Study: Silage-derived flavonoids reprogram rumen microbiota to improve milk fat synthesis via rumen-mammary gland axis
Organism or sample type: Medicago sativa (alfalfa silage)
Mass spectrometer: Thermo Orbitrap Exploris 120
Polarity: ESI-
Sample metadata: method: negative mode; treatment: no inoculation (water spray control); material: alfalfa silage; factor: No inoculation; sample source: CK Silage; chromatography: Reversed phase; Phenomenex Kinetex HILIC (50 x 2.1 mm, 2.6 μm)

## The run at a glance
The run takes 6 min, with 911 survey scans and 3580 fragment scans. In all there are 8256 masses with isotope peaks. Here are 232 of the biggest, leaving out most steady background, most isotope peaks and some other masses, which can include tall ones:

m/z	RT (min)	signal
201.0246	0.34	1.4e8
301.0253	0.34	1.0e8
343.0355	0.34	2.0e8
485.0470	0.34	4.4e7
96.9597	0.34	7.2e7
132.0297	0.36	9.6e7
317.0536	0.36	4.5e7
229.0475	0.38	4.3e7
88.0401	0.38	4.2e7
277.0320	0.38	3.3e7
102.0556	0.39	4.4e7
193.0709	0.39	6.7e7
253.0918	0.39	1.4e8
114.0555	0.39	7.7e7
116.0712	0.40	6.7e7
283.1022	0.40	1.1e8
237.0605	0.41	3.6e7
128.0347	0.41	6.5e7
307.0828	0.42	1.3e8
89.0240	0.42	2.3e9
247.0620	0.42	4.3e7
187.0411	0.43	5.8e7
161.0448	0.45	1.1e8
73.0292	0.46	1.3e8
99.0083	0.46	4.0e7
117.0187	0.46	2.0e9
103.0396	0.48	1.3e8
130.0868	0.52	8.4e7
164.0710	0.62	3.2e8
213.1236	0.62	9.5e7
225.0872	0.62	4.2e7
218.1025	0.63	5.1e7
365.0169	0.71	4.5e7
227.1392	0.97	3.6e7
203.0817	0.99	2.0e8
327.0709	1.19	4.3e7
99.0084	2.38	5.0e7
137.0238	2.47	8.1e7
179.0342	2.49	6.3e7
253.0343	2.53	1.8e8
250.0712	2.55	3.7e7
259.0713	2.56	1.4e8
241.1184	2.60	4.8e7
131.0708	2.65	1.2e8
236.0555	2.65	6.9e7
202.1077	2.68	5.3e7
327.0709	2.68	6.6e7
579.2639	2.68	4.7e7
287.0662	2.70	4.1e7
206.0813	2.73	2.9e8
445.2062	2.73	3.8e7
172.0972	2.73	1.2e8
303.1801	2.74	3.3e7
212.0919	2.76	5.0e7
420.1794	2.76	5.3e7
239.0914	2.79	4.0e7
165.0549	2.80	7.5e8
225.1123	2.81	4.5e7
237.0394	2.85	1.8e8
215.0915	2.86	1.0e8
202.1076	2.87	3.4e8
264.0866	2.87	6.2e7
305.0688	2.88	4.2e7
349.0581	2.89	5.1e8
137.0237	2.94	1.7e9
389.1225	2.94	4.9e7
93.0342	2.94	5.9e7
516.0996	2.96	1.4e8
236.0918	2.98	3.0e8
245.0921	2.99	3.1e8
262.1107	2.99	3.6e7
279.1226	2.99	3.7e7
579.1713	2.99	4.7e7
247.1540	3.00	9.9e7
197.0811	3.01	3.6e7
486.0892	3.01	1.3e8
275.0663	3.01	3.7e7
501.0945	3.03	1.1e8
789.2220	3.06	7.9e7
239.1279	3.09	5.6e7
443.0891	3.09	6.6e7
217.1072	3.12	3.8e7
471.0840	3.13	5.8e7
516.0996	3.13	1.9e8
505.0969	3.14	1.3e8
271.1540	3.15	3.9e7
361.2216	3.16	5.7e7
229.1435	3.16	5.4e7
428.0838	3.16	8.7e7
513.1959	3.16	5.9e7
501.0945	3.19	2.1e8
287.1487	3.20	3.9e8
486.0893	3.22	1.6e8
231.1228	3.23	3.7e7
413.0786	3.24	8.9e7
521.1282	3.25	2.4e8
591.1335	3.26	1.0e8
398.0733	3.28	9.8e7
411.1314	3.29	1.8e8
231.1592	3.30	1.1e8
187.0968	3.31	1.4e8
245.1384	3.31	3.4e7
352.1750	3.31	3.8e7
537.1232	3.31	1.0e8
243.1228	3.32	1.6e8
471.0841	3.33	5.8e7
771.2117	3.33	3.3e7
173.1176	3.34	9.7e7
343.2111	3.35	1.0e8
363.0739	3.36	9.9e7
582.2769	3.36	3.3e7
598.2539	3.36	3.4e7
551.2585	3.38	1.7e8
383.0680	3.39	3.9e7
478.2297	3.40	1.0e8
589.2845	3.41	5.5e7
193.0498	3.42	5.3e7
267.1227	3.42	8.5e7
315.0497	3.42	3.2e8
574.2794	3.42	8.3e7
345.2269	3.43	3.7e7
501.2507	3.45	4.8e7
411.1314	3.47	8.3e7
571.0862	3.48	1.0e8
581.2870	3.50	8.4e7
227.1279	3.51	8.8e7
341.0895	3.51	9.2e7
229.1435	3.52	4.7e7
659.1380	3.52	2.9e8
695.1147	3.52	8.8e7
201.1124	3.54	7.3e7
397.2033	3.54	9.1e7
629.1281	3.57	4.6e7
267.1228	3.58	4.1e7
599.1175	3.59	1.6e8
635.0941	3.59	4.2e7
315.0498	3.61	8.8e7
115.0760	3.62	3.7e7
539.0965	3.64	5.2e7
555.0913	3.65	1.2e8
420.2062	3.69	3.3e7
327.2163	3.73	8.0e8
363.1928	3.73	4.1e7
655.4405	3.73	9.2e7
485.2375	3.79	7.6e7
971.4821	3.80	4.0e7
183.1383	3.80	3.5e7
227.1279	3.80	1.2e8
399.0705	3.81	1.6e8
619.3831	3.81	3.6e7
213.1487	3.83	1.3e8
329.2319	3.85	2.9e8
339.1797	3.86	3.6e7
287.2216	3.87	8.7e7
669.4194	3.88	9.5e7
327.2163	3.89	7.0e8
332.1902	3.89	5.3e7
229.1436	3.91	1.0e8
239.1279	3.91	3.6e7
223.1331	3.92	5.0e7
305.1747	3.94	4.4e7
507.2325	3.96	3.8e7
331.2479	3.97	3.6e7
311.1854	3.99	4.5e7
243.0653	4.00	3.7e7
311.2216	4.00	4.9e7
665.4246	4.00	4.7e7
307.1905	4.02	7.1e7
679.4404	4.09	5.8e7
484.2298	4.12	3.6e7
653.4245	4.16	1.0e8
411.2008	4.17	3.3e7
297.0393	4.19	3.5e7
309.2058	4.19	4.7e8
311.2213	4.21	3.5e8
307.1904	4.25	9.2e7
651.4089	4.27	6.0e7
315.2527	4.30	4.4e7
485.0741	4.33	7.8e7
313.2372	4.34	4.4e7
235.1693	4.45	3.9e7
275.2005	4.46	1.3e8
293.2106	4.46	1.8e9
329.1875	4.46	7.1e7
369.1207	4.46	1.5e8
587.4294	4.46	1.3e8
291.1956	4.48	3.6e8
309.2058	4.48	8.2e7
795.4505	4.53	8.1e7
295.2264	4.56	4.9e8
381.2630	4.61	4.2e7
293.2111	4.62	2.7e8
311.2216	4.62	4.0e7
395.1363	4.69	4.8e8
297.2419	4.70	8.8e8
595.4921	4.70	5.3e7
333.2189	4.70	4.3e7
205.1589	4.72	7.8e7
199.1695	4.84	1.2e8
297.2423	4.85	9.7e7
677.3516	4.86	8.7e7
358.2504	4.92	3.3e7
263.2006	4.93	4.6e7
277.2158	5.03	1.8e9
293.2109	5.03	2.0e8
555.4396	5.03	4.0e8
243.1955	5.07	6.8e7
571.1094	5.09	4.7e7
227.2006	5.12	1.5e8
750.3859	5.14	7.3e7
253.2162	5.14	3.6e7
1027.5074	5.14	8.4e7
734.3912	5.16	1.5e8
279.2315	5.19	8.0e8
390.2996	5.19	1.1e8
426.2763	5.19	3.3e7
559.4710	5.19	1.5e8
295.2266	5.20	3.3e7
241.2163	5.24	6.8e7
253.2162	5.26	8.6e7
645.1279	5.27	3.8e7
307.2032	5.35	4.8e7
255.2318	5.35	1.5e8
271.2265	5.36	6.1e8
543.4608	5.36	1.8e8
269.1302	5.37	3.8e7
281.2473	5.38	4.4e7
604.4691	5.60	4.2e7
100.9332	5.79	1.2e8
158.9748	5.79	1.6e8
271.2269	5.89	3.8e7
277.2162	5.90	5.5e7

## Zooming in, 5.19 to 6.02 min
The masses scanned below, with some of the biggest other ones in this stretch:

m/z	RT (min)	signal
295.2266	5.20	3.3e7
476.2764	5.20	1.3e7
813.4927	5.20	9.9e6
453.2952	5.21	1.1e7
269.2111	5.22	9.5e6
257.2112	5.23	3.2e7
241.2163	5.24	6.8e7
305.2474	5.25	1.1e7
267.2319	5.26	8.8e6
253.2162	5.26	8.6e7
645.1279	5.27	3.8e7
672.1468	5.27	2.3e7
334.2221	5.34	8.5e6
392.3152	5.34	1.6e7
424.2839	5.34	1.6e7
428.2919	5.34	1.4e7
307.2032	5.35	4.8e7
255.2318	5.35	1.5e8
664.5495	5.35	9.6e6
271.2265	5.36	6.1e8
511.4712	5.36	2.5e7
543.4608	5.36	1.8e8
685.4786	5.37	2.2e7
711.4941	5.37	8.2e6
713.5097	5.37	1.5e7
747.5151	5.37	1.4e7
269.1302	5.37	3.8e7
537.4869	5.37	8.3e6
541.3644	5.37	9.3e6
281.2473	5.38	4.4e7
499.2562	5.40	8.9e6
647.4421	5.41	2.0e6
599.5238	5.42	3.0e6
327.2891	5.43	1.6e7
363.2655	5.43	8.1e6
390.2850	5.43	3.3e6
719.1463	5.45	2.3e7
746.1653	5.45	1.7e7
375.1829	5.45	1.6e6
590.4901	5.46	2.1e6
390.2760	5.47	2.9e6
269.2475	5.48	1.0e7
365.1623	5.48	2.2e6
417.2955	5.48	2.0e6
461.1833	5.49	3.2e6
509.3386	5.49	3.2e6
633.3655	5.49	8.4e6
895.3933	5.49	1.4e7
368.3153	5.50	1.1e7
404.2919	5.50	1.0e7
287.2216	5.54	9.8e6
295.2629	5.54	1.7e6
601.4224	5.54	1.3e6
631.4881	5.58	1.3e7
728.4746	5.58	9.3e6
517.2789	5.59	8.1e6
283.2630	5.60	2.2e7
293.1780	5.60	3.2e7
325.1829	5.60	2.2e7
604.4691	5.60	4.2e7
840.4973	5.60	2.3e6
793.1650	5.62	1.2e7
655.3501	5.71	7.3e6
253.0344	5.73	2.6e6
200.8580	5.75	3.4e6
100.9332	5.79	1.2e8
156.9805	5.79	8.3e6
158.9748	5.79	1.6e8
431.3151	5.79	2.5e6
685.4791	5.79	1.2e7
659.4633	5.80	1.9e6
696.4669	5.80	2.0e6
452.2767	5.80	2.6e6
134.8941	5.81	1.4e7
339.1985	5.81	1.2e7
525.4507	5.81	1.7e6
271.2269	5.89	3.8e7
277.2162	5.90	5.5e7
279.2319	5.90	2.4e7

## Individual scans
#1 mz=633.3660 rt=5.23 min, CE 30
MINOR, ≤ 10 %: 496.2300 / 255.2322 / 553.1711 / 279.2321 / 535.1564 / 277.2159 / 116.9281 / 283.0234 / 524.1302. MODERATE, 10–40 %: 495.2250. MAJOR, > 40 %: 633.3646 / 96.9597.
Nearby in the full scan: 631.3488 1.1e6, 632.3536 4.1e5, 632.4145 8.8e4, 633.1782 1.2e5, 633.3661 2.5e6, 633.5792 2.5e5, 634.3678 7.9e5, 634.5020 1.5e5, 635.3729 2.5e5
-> Tentative formulas, best first: C33H53N4O6S- 0.09.

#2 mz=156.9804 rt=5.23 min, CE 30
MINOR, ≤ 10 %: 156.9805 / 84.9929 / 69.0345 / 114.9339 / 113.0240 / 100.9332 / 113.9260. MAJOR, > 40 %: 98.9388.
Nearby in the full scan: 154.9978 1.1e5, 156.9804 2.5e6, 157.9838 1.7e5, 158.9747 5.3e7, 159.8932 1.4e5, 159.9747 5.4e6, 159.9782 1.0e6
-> Reads as inorganic or metal-containing ion. Estimated probability 0.80.

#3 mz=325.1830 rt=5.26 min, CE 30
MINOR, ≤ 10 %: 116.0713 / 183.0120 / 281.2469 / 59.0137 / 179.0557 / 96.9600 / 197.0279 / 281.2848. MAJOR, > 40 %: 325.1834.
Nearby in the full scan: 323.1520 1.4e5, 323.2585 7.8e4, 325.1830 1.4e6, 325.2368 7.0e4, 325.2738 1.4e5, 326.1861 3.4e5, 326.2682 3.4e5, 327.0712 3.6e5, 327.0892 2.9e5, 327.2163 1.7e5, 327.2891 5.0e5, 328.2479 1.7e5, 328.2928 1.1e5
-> Composition C18H29O3S-; not identified further. This scan alone may not settle the call.

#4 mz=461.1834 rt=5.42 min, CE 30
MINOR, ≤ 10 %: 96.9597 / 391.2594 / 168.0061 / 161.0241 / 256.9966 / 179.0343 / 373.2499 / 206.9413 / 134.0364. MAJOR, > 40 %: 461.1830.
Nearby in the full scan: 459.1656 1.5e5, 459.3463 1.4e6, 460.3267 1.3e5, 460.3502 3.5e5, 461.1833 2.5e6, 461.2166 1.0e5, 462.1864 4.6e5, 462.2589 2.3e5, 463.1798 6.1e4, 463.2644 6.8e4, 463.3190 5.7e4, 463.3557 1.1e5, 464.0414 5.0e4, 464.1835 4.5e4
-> Tentative formulas, best first: C21H33O9S- 0.33.

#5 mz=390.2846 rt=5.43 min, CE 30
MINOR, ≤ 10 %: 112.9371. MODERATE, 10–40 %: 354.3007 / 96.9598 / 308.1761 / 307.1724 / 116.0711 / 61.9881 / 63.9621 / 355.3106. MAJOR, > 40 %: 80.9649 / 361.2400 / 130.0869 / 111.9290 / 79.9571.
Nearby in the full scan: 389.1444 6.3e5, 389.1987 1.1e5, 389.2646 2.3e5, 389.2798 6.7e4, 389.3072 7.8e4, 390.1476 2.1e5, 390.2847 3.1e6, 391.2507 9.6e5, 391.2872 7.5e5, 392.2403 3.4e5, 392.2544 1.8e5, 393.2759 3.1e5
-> Small ions: 130.0869 C6H12NO2-, 116.0711 C5H10NO2-.

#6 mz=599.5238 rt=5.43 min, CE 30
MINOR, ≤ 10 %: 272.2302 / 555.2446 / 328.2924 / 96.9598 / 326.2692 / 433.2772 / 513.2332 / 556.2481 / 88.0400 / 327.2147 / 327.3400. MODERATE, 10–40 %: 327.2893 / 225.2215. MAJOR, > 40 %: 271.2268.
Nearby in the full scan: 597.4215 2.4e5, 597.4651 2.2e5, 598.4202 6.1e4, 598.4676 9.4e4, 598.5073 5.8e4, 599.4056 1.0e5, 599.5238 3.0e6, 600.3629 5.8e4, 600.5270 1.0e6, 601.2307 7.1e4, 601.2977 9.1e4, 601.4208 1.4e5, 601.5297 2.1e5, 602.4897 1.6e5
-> Tentative formulas, best first: C36H71O6- 0.84. If C36H71O6-: fragments: 327.2893 C20H39O3-, 271.2268 C16H31O3-, 225.2215 C15H29O-.

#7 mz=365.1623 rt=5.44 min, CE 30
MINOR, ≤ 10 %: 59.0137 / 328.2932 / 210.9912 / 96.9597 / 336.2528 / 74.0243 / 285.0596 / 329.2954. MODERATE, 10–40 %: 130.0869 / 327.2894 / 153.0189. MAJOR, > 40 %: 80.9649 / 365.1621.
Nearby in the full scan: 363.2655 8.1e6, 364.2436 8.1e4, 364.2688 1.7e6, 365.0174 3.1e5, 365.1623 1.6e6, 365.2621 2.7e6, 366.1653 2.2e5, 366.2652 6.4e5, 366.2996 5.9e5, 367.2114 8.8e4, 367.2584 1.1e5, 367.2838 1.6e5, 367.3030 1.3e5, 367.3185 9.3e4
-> Small ions: 130.0869 C6H12NO2-, 59.0137 C2H3O2-. The spectrum may be mixed.

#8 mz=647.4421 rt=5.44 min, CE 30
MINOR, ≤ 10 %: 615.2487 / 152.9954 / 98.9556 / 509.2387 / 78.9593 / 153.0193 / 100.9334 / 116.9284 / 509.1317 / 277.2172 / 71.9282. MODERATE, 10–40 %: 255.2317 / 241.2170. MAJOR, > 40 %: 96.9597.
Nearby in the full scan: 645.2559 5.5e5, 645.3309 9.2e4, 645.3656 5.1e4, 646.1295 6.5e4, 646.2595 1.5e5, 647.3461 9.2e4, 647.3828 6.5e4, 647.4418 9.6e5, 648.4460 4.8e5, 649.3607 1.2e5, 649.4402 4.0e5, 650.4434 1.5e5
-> Best ion formula, uncertain: C38H64O6P-. Another ion of the same compound would help confirm this.

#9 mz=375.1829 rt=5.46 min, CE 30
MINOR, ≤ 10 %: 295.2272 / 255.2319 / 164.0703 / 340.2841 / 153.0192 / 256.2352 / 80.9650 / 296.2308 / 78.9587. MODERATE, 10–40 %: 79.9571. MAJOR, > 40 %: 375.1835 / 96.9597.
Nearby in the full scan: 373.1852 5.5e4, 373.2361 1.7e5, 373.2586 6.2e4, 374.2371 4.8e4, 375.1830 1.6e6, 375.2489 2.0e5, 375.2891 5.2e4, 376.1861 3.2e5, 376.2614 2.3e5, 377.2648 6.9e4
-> Best ion formula, uncertain: C18H31O6S-. Estimated probability 0.53.
Peaks:
96.9597 HO4S-
295.2272 C18H31O3- loss of SO3
375.1835 C18H31O6S- (precursor)

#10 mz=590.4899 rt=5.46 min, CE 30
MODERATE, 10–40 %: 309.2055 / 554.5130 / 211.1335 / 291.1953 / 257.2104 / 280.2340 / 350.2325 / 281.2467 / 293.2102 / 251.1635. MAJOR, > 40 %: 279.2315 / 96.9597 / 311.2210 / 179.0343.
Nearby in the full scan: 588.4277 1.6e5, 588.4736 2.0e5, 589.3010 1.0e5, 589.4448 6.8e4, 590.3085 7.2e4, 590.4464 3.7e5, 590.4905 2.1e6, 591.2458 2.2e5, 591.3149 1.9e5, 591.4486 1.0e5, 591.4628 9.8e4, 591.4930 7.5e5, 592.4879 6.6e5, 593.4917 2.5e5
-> Losses from the precursor: HCl to 554.5130.

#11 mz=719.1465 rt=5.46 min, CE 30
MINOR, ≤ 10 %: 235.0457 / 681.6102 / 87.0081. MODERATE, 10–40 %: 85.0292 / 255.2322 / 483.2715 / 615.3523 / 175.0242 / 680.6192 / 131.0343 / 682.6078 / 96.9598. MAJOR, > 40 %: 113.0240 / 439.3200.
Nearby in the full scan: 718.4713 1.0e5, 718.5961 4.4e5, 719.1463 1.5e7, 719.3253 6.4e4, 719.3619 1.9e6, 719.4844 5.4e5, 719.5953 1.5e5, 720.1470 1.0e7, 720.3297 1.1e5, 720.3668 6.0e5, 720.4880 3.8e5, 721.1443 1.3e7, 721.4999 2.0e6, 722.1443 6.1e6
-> Small ions: 131.0343 C5H7O4-, 113.0240 C5H5O3-, 87.0081 C3H3O3-, 85.0292 C4H5O2-. Commonly read as 113.0240 (hexuronic acid or hexose fragment), though other structures fit.

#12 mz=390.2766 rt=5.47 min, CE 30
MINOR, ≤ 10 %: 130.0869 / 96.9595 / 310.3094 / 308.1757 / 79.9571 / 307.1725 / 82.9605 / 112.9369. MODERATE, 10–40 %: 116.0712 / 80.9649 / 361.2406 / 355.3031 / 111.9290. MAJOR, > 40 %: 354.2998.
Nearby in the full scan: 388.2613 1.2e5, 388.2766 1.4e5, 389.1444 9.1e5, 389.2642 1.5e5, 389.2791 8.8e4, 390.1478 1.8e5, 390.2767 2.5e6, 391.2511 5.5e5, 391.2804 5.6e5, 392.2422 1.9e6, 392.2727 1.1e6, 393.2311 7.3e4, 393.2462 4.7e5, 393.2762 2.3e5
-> Tentatively N-Palmitoyl valine, CCCCCCCCCCCCCCCC(=O)NC(C(=O)O)C(C)C or a related isomer (C21H41NO3, [M+Cl]-). Another ion of the same compound would help confirm this. Estimated probability 0.59.
Peaks:
116.0712 C5H10NO2-
130.0869 C6H12NO2-
310.3094 C20H40NO- loss of CHClO2
354.2998 C21H40NO3- loss of HCl

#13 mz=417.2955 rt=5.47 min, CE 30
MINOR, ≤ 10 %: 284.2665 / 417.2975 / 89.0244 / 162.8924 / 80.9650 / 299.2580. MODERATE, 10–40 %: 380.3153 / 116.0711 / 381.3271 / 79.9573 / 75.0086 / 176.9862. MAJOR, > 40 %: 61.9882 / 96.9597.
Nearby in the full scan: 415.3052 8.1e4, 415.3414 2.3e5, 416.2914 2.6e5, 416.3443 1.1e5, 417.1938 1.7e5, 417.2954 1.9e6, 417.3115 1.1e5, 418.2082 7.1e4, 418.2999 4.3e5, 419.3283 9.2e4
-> Comes out with scan 12, and together they fit one molecule, C21H41NO3, as [M+Cl]- there and [M+NO3]- here. Going by this scan only: Small ions: 116.0711 C5H10NO2-, 89.0244 C3H5O3-, 75.0086 C2H3O3-.

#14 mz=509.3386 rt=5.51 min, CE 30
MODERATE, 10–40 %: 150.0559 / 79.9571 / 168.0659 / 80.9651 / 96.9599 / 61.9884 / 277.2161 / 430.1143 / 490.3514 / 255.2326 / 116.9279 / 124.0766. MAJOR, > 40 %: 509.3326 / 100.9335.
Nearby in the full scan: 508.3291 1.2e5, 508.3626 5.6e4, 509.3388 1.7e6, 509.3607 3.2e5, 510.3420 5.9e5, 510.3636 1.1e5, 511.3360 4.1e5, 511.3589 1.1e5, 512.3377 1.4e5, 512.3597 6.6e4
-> Small ions: 168.0659 C8H10NO3-, 124.0766 C7H10NO-.

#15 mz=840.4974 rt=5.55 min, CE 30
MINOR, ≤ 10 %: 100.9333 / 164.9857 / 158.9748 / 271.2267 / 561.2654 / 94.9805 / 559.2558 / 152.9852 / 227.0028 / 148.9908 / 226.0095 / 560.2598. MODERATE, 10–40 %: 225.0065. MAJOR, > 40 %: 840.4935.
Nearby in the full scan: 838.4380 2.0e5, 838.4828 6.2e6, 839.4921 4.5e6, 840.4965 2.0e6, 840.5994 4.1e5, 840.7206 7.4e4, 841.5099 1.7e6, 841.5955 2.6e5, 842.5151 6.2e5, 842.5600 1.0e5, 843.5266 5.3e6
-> No annotation.

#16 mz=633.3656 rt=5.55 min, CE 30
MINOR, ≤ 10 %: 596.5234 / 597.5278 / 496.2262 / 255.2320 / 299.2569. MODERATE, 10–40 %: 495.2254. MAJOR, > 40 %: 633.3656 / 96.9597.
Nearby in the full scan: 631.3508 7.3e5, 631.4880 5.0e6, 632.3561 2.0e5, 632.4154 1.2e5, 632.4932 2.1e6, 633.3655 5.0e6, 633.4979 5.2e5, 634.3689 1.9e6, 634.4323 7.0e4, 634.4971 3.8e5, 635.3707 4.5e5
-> Tentative formulas, best first: C32H57O10S- 0.84. If C32H57O10S-: peaks explained: 495.2254 C22H39O10S-, 96.9597 HO4S-.

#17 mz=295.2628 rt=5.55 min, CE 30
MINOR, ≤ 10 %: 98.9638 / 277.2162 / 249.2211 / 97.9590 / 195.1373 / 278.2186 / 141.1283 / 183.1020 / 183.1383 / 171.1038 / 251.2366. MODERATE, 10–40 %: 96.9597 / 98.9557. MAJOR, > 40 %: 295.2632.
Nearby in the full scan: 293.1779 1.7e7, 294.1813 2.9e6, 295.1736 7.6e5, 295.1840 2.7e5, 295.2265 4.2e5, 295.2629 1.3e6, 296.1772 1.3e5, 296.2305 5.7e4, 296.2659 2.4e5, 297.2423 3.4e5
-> C19H35O2-; most likely C19H36O2 as [M-H]-. No structure assigned. The spectrum may be mixed.

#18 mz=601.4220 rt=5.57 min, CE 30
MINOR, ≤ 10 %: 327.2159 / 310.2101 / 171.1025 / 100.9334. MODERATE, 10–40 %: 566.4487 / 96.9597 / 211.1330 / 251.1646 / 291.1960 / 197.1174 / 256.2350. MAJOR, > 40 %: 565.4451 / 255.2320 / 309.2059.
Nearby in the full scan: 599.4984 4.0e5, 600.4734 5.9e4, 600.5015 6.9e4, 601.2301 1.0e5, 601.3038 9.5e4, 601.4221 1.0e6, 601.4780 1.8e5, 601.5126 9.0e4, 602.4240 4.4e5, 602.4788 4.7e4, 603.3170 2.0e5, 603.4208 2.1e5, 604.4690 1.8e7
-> Losses from the precursor: HCl to 565.4451. Small ions: 171.1025 C9H15O3-.

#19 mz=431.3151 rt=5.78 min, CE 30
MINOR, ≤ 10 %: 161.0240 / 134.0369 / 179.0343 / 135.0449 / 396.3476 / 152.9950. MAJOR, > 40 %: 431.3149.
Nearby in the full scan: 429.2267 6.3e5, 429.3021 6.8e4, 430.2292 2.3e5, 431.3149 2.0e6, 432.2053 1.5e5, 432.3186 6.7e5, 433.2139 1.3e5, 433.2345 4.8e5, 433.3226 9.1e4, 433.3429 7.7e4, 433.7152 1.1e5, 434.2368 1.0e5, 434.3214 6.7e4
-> C27H43O4-; most likely C27H44O4 as [M-H]-. No structure assigned. Estimated probability 0.98. Likely class: Cinnamic acids and derivatives.
Candidates for C27H44O4 [M-H]-, with the chance of each:
octadecyl (E)-3-(3,4-dihydroxyphenyl)prop-2-enoate, CCCCCCCCCCCCCCCCCCOC(=O)C=Cc1ccc(O)c(O)c1 48%
6-methylheptadecyl 3-(3,4-dihydroxyphenyl)prop-2-enoate, CCCCCCCCCCCC(C)CCCCCOC(=O)C=Cc1ccc(O)c(O)c1 8%
not listed 44%
Peaks:
134.0369 C8H6O2-•
135.0449 C8H7O2-
161.0240 C9H5O3-
179.0343 C9H7O4-
431.3149 C27H43O4- (precursor)

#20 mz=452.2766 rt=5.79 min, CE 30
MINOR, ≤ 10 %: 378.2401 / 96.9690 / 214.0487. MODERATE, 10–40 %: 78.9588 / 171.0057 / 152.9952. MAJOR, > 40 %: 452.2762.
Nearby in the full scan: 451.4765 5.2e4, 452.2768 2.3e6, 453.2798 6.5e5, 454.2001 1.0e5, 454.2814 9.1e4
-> Composition C21H43NO7P-; not identified further. Estimated probability 1.00.
Peaks:
78.9588 O3P-
96.9690 H2O4P-
152.9952 C3H6O5P-
171.0057 C3H8O6P-
378.2401 C18H37NO5P- loss of C3H6O2
452.2762 C21H43NO7P- (precursor)

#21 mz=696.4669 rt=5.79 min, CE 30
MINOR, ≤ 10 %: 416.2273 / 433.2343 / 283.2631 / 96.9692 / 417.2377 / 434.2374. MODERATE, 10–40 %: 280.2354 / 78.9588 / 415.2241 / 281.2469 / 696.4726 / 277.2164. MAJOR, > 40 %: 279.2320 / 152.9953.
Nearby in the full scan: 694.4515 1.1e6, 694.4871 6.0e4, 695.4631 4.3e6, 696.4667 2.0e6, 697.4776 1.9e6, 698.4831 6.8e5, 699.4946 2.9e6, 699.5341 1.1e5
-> Composition C39H68O8P-; not identified further. What was isolated is the M+1 isotope of that ion. Estimated probability 0.97.

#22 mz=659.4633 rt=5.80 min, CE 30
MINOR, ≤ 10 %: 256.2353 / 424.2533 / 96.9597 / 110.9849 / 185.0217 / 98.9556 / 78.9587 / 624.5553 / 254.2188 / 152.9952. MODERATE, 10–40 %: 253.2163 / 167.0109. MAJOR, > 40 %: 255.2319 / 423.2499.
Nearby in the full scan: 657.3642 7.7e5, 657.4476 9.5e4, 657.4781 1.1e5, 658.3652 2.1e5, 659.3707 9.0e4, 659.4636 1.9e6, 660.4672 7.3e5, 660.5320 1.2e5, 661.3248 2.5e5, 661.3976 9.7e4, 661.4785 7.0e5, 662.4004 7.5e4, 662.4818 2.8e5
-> Composition C36H68O8P-; not identified further. Estimated probability 0.99.
Peaks:
167.0109 C4H8O5P-
253.2163 C16H29O2-
255.2319 C16H31O2-
423.2499 C20H40O7P-

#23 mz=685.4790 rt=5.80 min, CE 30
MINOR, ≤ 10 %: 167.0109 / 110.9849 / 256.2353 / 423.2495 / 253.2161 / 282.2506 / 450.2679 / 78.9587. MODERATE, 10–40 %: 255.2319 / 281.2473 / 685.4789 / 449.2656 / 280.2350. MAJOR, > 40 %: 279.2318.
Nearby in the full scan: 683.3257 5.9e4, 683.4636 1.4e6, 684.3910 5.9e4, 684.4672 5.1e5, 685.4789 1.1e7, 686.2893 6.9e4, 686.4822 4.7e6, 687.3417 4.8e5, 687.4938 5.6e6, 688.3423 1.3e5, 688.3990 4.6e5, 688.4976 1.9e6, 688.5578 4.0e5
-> C38H70O8P-; most likely C38H71O8P as [M-H]-. No structure assigned. Estimated probability 0.99.
Candidates for C38H71O8P [M-H]-, with the chance of each:
CCCCCC=CCC=CCCCCCCCC(=O)OCC(COP(=O)(O)OC)OC(=O)CCCCCCCCCCCCCCC (in silico) 13%
CCCCCCC=CCCCCCCCC(=O)OCC(COP(=O)(O)OC)OC(=O)CCCCCCCC=CCCCCCCCC 11%
CCCCCCCC=CCCCCCCCC(=O)OCC(COP(=O)(O)OC)OC(=O)CCCCCCCC=CCCCCCCC 4%
not listed 72%
Peaks:
110.9849 CH4O4P-
167.0109 C4H8O5P-
255.2319 C16H31O2-
279.2318 C18H31O2-
281.2473 C18H33O2-
423.2495 C20H40O7P-
449.2656 C22H42O7P-
685.4789 C38H70O8P- (precursor)

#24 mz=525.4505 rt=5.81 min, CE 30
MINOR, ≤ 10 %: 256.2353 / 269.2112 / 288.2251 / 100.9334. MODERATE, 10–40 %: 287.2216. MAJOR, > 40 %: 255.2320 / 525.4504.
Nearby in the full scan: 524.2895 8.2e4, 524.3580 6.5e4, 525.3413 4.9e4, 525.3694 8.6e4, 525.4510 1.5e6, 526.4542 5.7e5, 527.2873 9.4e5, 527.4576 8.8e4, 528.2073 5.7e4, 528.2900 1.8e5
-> C32H61O5-; most likely C32H62O5 as [M-H]-. No structure assigned. Estimated probability 0.96.
Peaks:
255.2320 C16H31O2-
269.2112 C16H29O3-
287.2216 C16H31O4-
525.4504 C32H61O5- (precursor)

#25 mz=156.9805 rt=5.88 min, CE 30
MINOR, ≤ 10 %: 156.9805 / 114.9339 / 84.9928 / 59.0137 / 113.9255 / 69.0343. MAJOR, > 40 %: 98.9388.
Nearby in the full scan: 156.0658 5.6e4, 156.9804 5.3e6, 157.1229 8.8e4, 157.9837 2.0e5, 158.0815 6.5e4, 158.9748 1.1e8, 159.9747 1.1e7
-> Reads as inorganic or metal-containing ion. Estimated probability 0.80.

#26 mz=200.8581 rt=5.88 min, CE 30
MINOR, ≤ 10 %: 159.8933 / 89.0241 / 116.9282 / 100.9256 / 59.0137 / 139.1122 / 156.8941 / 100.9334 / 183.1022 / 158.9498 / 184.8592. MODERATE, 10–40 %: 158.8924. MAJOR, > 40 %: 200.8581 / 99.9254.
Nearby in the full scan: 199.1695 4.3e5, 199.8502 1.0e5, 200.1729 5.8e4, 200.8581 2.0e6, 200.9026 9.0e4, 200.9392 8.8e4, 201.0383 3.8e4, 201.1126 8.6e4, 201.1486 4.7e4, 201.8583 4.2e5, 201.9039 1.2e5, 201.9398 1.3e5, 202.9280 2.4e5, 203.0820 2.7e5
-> Reads as inorganic or metal-containing ion. Estimated probability 0.80.

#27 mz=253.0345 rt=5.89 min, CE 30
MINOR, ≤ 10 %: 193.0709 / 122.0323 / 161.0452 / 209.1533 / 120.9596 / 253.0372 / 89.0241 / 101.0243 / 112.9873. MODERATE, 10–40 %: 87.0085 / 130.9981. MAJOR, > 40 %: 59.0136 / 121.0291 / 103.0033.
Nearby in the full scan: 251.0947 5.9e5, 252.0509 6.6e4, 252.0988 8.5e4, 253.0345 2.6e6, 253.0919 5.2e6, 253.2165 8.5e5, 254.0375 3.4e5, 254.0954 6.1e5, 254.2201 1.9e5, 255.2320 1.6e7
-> Composition C11H9O7-; not identified further. Estimated probability 1.00. Likely class: Benzene and substituted derivatives.
Peaks:
59.0136 C2H3O2-
87.0085 C3H3O3-
103.0033 C3H3O4-
121.0291 C7H5O2-
130.9981 C4H3O5-
253.0372 C11H9O7- (precursor)

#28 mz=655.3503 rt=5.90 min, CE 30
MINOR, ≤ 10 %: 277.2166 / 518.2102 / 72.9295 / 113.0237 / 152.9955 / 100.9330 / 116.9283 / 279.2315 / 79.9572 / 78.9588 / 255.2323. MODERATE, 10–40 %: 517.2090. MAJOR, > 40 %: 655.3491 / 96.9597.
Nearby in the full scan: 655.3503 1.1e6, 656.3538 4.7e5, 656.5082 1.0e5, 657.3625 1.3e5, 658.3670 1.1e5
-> Tentative formulas, best first: C34H55O10S- 0.58. The first would be C34H56O10S as [M-H]-. If C34H55O10S-: assigned ions: 517.2090 C24H37O10S-, 96.9597 HO4S-.

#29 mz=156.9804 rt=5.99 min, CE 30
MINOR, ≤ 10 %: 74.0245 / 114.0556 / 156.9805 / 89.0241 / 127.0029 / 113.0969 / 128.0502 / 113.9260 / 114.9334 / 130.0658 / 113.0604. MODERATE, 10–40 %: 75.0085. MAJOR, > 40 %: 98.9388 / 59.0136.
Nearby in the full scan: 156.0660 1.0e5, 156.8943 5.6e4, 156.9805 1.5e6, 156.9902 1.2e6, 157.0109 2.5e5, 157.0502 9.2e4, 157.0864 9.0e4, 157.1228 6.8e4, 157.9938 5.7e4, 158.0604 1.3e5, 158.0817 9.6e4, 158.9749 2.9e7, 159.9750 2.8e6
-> Reads as inorganic or metal-containing ion. This scan alone may not settle the call. Estimated probability 0.78. The spectrum may be mixed.

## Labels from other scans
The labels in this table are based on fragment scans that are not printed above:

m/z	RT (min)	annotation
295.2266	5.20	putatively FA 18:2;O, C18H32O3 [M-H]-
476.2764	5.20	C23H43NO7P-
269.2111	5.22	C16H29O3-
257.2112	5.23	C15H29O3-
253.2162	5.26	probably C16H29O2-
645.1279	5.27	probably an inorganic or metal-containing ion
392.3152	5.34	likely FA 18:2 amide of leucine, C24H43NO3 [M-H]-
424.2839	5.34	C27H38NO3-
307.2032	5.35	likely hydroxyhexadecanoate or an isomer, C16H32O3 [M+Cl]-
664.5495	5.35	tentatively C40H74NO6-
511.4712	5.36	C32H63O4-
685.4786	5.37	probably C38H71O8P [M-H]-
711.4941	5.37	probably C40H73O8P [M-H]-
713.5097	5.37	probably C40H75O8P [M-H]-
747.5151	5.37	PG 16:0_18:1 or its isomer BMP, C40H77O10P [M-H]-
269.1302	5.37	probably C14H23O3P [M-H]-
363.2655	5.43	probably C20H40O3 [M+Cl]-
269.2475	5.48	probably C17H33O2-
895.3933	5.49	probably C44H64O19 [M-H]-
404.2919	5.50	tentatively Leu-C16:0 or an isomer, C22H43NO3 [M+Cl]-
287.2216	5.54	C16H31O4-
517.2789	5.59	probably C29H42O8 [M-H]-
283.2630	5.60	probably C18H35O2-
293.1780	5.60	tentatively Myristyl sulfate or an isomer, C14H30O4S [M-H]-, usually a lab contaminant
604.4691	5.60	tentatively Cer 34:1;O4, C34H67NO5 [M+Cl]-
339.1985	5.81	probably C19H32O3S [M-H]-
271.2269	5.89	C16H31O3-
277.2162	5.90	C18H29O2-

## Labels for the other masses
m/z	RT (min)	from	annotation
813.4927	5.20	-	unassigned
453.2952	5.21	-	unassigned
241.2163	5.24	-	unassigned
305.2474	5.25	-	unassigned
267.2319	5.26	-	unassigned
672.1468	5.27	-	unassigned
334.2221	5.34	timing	probably [M+NO3]- of the molecule that gives 307.2032 (likely hydroxyhexadecanoate or an isomer)
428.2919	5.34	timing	probably [M+Cl]- of the molecule that gives 392.3152 (likely FA 18:2 amide of leucine)
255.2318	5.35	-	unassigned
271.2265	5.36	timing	probably [M-H]- of the molecule that gives 307.2032 (likely hydroxyhexadecanoate or an isomer)
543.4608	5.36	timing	probably [2M-H]- of the molecule that gives 307.2032 (likely hydroxyhexadecanoate or an isomer)
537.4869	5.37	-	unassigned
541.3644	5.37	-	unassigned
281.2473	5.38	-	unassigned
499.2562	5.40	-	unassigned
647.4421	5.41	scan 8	tentatively C38H64O6P-
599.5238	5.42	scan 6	unassigned
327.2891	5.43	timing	probably [M-H]- of the molecule that gives 363.2655 (C20H40O3)
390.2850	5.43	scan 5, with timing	probably [M+NO3]- of the molecule that gives 363.2655 (C20H40O3)
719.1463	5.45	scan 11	unassigned
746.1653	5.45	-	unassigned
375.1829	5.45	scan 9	tentatively C18H31O6S-
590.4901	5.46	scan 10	unassigned
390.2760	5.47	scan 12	tentatively N-Palmitoyl valine or an isomer, C21H41NO3 [M+Cl]-
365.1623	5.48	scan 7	unassigned
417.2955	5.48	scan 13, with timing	probably [M+NO3]- of the molecule that gives 390.2760 (tentatively N-Palmitoyl valine or an isomer)
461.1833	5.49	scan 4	unassigned
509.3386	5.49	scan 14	unassigned
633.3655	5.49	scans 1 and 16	unassigned
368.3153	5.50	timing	probably [M-H]- of the molecule that gives 404.2919 (tentatively Leu-C16:0 or an isomer)
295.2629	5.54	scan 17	probably C19H36O2 [M-H]- (the spectrum may be mixed)
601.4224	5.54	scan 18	unassigned
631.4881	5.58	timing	probably [M+NO3]- of the molecule that gives 604.4691 (tentatively Cer 34:1;O4)
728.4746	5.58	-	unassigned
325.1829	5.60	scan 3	probably C18H29O3S-
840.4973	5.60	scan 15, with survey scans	probably an isotope peak of 839.4917
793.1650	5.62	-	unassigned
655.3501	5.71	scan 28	unassigned
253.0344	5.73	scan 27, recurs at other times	C11H9O7- (perhaps background, or a peak's tail)
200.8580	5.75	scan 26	probably an inorganic or metal-containing ion
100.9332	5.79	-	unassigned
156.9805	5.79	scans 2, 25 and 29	probably an inorganic or metal-containing ion
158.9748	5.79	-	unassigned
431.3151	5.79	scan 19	probably C27H44O4 [M-H]-
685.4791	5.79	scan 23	probably C38H71O8P [M-H]-
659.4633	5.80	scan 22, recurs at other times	C36H68O8P- (perhaps background, or a peak's tail)
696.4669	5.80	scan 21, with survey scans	probably an isotope peak of 695.4633
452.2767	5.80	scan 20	C21H43NO7P-
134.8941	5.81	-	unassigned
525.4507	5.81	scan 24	probably C32H62O5 [M-H]-
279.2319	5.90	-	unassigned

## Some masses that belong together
- At 5.34 min, 2 masses probably come from one molecule, likely FA 18:2 amide of leucine (C24H43NO3): 392.3152 [M-H]- and 428.2919 [M+Cl]-.
- At 5.35 min, 4 masses probably come from one molecule, likely hydroxyhexadecanoate or an isomer (C16H32O3): 307.2032 [M+Cl]-, 271.2265 [M-H]-, 334.2221 [M+NO3]- and 543.4608 [2M-H]-.
- At 5.43 min, 3 masses probably come from one molecule, C20H40O3: 363.2655 [M+Cl]-, 327.2891 [M-H]- and 390.2850 [M+NO3]-.
- At 5.47 min, 2 masses probably come from one molecule, tentatively N-Palmitoyl valine or an isomer (C21H41NO3): 390.2760 [M+Cl]- and 417.2955 [M+NO3]-.
- At 5.50 min, 2 masses probably come from one molecule, tentatively Leu-C16:0 or an isomer (C22H43NO3): 404.2919 [M+Cl]- and 368.3153 [M-H]-.
- At 5.60 min, 2 masses probably come from one molecule, tentatively Cer 34:1;O4 (C34H67NO5): 604.4691 [M+Cl]- and 631.4881 [M+NO3]-.